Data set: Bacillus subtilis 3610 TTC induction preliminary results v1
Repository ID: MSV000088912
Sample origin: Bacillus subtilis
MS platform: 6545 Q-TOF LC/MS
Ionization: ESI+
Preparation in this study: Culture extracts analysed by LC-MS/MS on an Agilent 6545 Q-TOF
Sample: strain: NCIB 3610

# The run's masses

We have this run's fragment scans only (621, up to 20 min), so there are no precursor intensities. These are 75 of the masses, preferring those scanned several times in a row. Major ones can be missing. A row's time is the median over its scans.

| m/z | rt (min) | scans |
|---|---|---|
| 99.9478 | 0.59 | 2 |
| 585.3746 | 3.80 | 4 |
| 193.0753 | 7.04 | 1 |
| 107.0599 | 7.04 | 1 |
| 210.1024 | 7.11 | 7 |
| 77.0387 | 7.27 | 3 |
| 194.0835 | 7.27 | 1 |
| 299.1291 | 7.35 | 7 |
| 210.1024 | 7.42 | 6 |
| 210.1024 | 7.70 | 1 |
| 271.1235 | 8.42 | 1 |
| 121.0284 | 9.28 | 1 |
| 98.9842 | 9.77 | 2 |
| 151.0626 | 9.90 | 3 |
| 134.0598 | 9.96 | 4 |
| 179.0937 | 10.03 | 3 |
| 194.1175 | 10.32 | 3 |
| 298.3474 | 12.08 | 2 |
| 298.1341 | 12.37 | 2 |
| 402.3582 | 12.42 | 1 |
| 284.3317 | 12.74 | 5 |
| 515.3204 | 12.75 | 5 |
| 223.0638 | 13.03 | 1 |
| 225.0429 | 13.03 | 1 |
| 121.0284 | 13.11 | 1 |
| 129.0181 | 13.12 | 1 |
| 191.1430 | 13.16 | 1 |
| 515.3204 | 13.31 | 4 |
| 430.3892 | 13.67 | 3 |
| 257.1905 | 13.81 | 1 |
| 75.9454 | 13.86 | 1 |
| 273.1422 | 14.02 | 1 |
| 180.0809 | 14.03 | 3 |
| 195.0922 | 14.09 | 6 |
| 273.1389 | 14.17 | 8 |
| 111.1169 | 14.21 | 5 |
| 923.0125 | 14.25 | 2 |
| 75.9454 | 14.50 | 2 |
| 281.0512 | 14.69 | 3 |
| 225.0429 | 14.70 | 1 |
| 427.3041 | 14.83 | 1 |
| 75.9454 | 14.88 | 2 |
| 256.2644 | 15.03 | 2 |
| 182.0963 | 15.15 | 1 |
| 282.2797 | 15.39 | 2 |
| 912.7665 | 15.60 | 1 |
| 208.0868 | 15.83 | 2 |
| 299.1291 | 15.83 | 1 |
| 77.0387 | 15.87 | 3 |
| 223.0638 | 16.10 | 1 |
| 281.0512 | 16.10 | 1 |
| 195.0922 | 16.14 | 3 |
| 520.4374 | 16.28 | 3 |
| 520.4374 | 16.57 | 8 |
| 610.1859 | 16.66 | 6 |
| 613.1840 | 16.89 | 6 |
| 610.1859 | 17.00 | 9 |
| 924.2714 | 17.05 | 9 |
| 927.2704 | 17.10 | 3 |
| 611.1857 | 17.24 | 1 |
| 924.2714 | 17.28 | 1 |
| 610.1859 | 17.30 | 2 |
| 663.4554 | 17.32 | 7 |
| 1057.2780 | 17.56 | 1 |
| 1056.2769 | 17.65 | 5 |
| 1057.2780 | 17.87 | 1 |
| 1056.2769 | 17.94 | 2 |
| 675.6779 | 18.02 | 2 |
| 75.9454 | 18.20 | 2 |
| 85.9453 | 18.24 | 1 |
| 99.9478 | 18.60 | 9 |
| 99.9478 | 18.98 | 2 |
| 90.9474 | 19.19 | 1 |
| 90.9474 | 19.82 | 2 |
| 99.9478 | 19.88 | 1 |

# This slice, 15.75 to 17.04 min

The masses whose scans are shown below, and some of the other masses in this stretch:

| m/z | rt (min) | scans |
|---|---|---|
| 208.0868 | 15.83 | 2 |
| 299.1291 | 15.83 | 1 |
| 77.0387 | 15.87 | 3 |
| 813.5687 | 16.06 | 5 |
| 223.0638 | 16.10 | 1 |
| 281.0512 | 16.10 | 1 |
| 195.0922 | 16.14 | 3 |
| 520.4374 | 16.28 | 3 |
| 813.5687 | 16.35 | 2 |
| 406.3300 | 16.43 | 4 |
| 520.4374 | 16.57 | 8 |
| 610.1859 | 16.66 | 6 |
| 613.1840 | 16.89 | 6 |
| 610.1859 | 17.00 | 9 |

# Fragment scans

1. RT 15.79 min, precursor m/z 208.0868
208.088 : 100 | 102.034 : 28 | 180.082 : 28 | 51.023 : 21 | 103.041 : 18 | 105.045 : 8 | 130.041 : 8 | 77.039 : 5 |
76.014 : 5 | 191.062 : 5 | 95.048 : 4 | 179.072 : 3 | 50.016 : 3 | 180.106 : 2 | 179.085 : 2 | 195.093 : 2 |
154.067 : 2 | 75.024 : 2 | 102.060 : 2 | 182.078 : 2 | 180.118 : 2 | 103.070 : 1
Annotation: C13H10N3+; most likely C13H9N3 as [M+H]+. No structure assigned.
Fragment ions:
- m/z 51.023 C4H3+
- m/z 77.039 C6H5+
- m/z 95.048 C4H5N3+•
- m/z 102.034 C7H4N+
- m/z 103.041 C7H5N+•
- m/z 105.045 C6H5N2+
- m/z 130.041 C7H4N3+ (loss of C6H6)
- m/z 208.088 C13H10N3+ (precursor)
Structure candidates for C13H9N3 [M+H]+, most likely first:
- 3-phenyl-1,2,4-benzotriazine, c1ccc(-c2nnc3ccccc3n2)cc1 0.35
- N-phenylindazol-3-imine, c1ccc(N=C2N=Nc3ccccc32)cc1 0.10
- 4-phenyl-1,2,3-benzotriazine, c1ccc(-c2nnnc3ccccc23)cc1 0.06
- 4-phenyldiazenylbenzonitrile, N#Cc1ccc(N=Nc2ccccc2)cc1 0.05
- 3-phenyldiazenylbenzonitrile, N#Cc1cccc(N=Nc2ccccc2)c1 0.04
- something else 0.40

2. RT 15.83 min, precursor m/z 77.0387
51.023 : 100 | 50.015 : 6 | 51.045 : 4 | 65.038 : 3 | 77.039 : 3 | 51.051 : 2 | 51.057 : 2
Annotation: Ion formula probably C6H5+.
Fragment ions:
- m/z 51.023 C4H3+ (loss of C2H2)
- m/z 77.039 C6H5+ (precursor)

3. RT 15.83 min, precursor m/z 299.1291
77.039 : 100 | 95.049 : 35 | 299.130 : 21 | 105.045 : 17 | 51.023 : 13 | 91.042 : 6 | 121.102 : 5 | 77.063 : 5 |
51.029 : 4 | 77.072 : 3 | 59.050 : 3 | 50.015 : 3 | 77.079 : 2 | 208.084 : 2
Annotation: No confident formula. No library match.

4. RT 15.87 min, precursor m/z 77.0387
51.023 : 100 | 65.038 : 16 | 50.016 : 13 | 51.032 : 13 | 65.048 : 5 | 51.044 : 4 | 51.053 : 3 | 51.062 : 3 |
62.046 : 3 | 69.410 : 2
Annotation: Ion formula probably C6H5+.
Fragment ions:
- m/z 50.016 C4H2+•
- m/z 51.023 C4H3+ (loss of C2H2)

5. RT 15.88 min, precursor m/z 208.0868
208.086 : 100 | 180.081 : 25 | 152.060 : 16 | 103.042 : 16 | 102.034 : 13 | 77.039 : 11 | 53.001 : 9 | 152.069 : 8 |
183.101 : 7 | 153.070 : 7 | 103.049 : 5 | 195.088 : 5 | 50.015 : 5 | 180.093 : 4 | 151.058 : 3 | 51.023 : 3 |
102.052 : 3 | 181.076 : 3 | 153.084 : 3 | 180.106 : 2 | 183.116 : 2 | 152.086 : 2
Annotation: C13H10N3+; most likely C13H9N3 as [M+H]+. No structure assigned.

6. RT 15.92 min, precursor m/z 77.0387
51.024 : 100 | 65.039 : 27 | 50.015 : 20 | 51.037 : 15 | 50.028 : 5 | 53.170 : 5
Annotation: Composition C6H5+; not identified further.
Fragment ions:
- m/z 50.015 C4H2+•
- m/z 51.024 C4H3+ (loss of C2H2)

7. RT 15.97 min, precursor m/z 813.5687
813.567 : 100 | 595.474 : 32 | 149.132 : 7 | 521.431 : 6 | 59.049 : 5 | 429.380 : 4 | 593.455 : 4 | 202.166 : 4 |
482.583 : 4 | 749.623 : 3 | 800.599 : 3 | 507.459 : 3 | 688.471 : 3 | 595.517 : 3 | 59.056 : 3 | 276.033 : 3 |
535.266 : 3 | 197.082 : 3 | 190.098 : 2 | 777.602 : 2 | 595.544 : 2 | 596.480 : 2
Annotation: No confident formula. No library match.

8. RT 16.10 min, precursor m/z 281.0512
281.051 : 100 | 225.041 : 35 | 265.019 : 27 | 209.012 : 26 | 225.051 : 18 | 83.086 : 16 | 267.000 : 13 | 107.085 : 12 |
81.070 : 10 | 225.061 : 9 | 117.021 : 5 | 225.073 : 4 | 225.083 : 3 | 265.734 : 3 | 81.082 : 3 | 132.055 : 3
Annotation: No confident formula. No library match.

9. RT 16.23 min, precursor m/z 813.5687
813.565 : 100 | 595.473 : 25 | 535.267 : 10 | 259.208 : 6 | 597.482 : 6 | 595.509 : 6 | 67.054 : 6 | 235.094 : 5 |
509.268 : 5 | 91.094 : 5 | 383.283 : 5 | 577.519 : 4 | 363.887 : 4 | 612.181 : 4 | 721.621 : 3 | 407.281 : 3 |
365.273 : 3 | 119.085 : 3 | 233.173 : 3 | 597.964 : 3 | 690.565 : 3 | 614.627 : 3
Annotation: No confident formula. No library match.

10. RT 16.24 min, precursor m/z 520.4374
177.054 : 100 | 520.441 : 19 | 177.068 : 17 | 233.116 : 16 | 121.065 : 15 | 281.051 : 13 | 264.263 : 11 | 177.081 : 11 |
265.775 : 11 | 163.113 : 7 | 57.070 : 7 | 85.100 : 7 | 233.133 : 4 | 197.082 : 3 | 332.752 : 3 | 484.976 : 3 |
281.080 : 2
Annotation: C32H58NO4+; most likely C32H54O4 as [M+NH4]+. No structure assigned. A better scan would help confirm this.
Fragment ions:
- m/z 57.070 C4H9+
- m/z 121.065 C8H9O+
- m/z 177.054 C10H9O3+
- m/z 233.116 C14H17O3+
- m/z 520.441 C32H58NO4+ (precursor)

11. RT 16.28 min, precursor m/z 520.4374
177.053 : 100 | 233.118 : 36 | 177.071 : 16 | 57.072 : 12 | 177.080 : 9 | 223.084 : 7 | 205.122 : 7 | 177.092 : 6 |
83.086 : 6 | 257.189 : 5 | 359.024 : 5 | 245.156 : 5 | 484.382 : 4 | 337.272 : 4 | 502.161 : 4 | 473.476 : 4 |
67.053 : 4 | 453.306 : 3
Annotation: Ion formula probably C32H58NO4+. A better scan would help confirm this.

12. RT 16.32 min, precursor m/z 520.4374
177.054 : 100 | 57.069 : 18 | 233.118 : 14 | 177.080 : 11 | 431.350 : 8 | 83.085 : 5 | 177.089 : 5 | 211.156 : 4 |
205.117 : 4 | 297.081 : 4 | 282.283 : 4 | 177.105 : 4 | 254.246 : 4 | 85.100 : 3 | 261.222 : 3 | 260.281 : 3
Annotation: C32H58NO4+; most likely C32H54O4 as [M+NH4]+. No structure assigned.
Fragment ions:
- m/z 57.069 C4H9+
- m/z 83.085 C6H11+
- m/z 177.054 C10H9O3+
- m/z 233.118 C14H17O3+
- m/z 431.350 C28H47O3+ (loss of C4H11NO)

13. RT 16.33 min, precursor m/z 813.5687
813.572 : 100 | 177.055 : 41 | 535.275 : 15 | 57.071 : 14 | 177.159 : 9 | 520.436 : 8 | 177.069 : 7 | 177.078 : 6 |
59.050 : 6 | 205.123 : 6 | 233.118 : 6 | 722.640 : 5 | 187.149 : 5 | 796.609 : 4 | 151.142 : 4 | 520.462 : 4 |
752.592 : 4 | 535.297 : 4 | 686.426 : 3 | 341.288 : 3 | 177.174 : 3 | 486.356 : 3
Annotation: No confident formula. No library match.

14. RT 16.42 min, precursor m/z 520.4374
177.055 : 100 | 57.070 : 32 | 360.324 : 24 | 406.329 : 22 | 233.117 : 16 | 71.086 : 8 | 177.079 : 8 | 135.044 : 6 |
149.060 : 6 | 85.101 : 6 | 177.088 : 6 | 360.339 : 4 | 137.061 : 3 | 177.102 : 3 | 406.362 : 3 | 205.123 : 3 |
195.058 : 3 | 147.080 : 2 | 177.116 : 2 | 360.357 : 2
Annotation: Composition C32H58NO4+; not identified further.
Fragment ions:
- m/z 57.070 C4H9+
- m/z 71.086 C5H11+
- m/z 85.101 C6H13+
- m/z 135.044 C8H7O2+
- m/z 149.060 C9H9O2+
- m/z 177.055 C10H9O3+
- m/z 233.117 C14H17O3+
- m/z 360.324 C24H42NO+
- m/z 406.329 C25H44NO3+

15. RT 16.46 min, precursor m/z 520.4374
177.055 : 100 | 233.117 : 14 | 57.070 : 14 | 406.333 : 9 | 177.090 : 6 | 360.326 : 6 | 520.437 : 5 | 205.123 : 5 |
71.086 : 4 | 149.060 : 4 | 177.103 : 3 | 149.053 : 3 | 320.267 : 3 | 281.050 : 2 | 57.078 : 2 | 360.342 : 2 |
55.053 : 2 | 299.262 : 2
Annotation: C32H58NO4+; most likely C32H54O4 as [M+NH4]+. No structure assigned.
Fragment ions:
- m/z 57.070 C4H9+
- m/z 71.086 C5H11+
- m/z 177.055 C10H9O3+
- m/z 177.090 C11H13O2+
- m/z 205.123 C13H17O2+
- m/z 233.117 C14H17O3+
- m/z 360.326 C24H42NO+
- m/z 406.333 C25H44NO3+
- m/z 520.437 C32H58NO4+ (precursor)

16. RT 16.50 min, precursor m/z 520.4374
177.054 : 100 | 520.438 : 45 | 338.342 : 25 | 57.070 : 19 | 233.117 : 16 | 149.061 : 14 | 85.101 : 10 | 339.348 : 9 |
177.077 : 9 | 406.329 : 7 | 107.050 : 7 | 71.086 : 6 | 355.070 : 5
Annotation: Composition C32H58NO4+; not identified further. A better scan would help confirm this.
Fragment ions:
- m/z 57.070 C4H9+
- m/z 71.086 C5H11+
- m/z 85.101 C6H13+
- m/z 107.050 C7H7O+
- m/z 177.054 C10H9O3+
- m/z 233.117 C14H17O3+
- m/z 338.342 C22H44NO+
- m/z 406.329 C25H44NO3+
- m/z 520.438 C32H58NO4+ (precursor)

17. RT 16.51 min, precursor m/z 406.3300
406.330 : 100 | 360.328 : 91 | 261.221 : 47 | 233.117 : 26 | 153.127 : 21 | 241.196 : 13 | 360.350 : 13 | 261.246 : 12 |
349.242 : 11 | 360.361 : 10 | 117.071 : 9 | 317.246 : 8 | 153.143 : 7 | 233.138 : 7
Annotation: Ion formula probably C25H44NO3+.

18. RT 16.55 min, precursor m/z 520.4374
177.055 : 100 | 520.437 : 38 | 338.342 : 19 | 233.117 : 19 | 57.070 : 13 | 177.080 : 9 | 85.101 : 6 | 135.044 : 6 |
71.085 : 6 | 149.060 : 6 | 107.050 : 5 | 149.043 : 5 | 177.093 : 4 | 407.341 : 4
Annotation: C32H58NO4+; most likely C32H54O4 as [M+NH4]+. No structure assigned.
Fragment ions:
- m/z 57.070 C4H9+
- m/z 71.085 C5H11+
- m/z 85.101 C6H13+
- m/z 107.050 C7H7O+
- m/z 135.044 C8H7O2+
- m/z 149.060 C9H9O2+
- m/z 177.055 C10H9O3+
- m/z 233.117 C14H17O3+
- m/z 338.342 C22H44NO+
- m/z 520.437 C32H58NO4+ (precursor)

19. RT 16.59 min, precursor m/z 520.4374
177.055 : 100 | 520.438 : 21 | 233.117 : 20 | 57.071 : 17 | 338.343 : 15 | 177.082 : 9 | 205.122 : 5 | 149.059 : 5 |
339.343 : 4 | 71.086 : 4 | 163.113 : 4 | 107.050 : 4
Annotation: C32H58NO4+; most likely C32H54O4 as [M+NH4]+. No structure assigned.
Fragment ions:
- m/z 57.071 C4H9+
- m/z 71.086 C5H11+
- m/z 149.059 C9H9O2+
- m/z 177.055 C10H9O3+
- m/z 205.122 C13H17O2+
- m/z 233.117 C14H17O3+
- m/z 338.343 C22H44NO+
- m/z 520.438 C32H58NO4+ (precursor)

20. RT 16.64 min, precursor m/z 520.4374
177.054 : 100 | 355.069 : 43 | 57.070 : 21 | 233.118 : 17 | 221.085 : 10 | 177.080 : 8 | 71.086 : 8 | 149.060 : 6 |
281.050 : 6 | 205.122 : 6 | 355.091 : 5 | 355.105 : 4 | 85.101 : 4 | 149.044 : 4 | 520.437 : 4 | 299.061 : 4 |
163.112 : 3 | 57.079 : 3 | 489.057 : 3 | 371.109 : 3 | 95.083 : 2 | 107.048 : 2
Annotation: Tentatively Docosyl trans-ferulate, CCCCCCCCCCCCCCCCCCCCCCOC(=O)C=Cc1ccc(O)c(OC)c1 or a related isomer (C32H54O4, [M+NH4]+).
Fragment ions:
- m/z 57.070 C4H9+
- m/z 71.086 C5H11+
- m/z 85.101 C6H13+
- m/z 149.060 C9H9O2+
- m/z 177.054 C10H9O3+
- m/z 205.122 C13H17O2+
- m/z 233.118 C14H17O3+
- m/z 520.437 C32H58NO4+ (precursor)

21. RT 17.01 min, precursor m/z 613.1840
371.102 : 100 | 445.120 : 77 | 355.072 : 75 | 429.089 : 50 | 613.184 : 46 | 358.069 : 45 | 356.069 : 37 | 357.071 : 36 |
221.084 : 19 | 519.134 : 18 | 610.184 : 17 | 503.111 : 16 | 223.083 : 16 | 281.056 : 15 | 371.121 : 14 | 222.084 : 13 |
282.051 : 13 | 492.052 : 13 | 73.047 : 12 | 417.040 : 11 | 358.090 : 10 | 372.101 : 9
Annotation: Likely siloxane background ion. A better scan would help confirm this.

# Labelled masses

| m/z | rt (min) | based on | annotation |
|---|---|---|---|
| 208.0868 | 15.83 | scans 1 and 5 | probably C13H9N3 [M+H]+ |
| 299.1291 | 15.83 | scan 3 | no label |
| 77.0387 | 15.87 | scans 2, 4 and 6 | tentatively C6H5+ |
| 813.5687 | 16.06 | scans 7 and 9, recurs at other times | no label (perhaps background, or a peak's tail) |
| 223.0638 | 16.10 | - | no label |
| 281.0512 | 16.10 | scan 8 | no label |
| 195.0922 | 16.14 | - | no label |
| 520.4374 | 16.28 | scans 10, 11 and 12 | probably C32H54O4 [M+NH4]+ |
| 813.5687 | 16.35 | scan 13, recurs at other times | no label (perhaps background, or a peak's tail) |
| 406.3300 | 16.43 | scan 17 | tentatively C25H44NO3+ |
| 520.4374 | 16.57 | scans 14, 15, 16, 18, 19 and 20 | tentatively Docosyl trans-ferulate or an isomer, C32H54O4 [M+NH4]+ |
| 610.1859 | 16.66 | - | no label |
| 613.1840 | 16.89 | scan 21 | probably a siloxane background ion |
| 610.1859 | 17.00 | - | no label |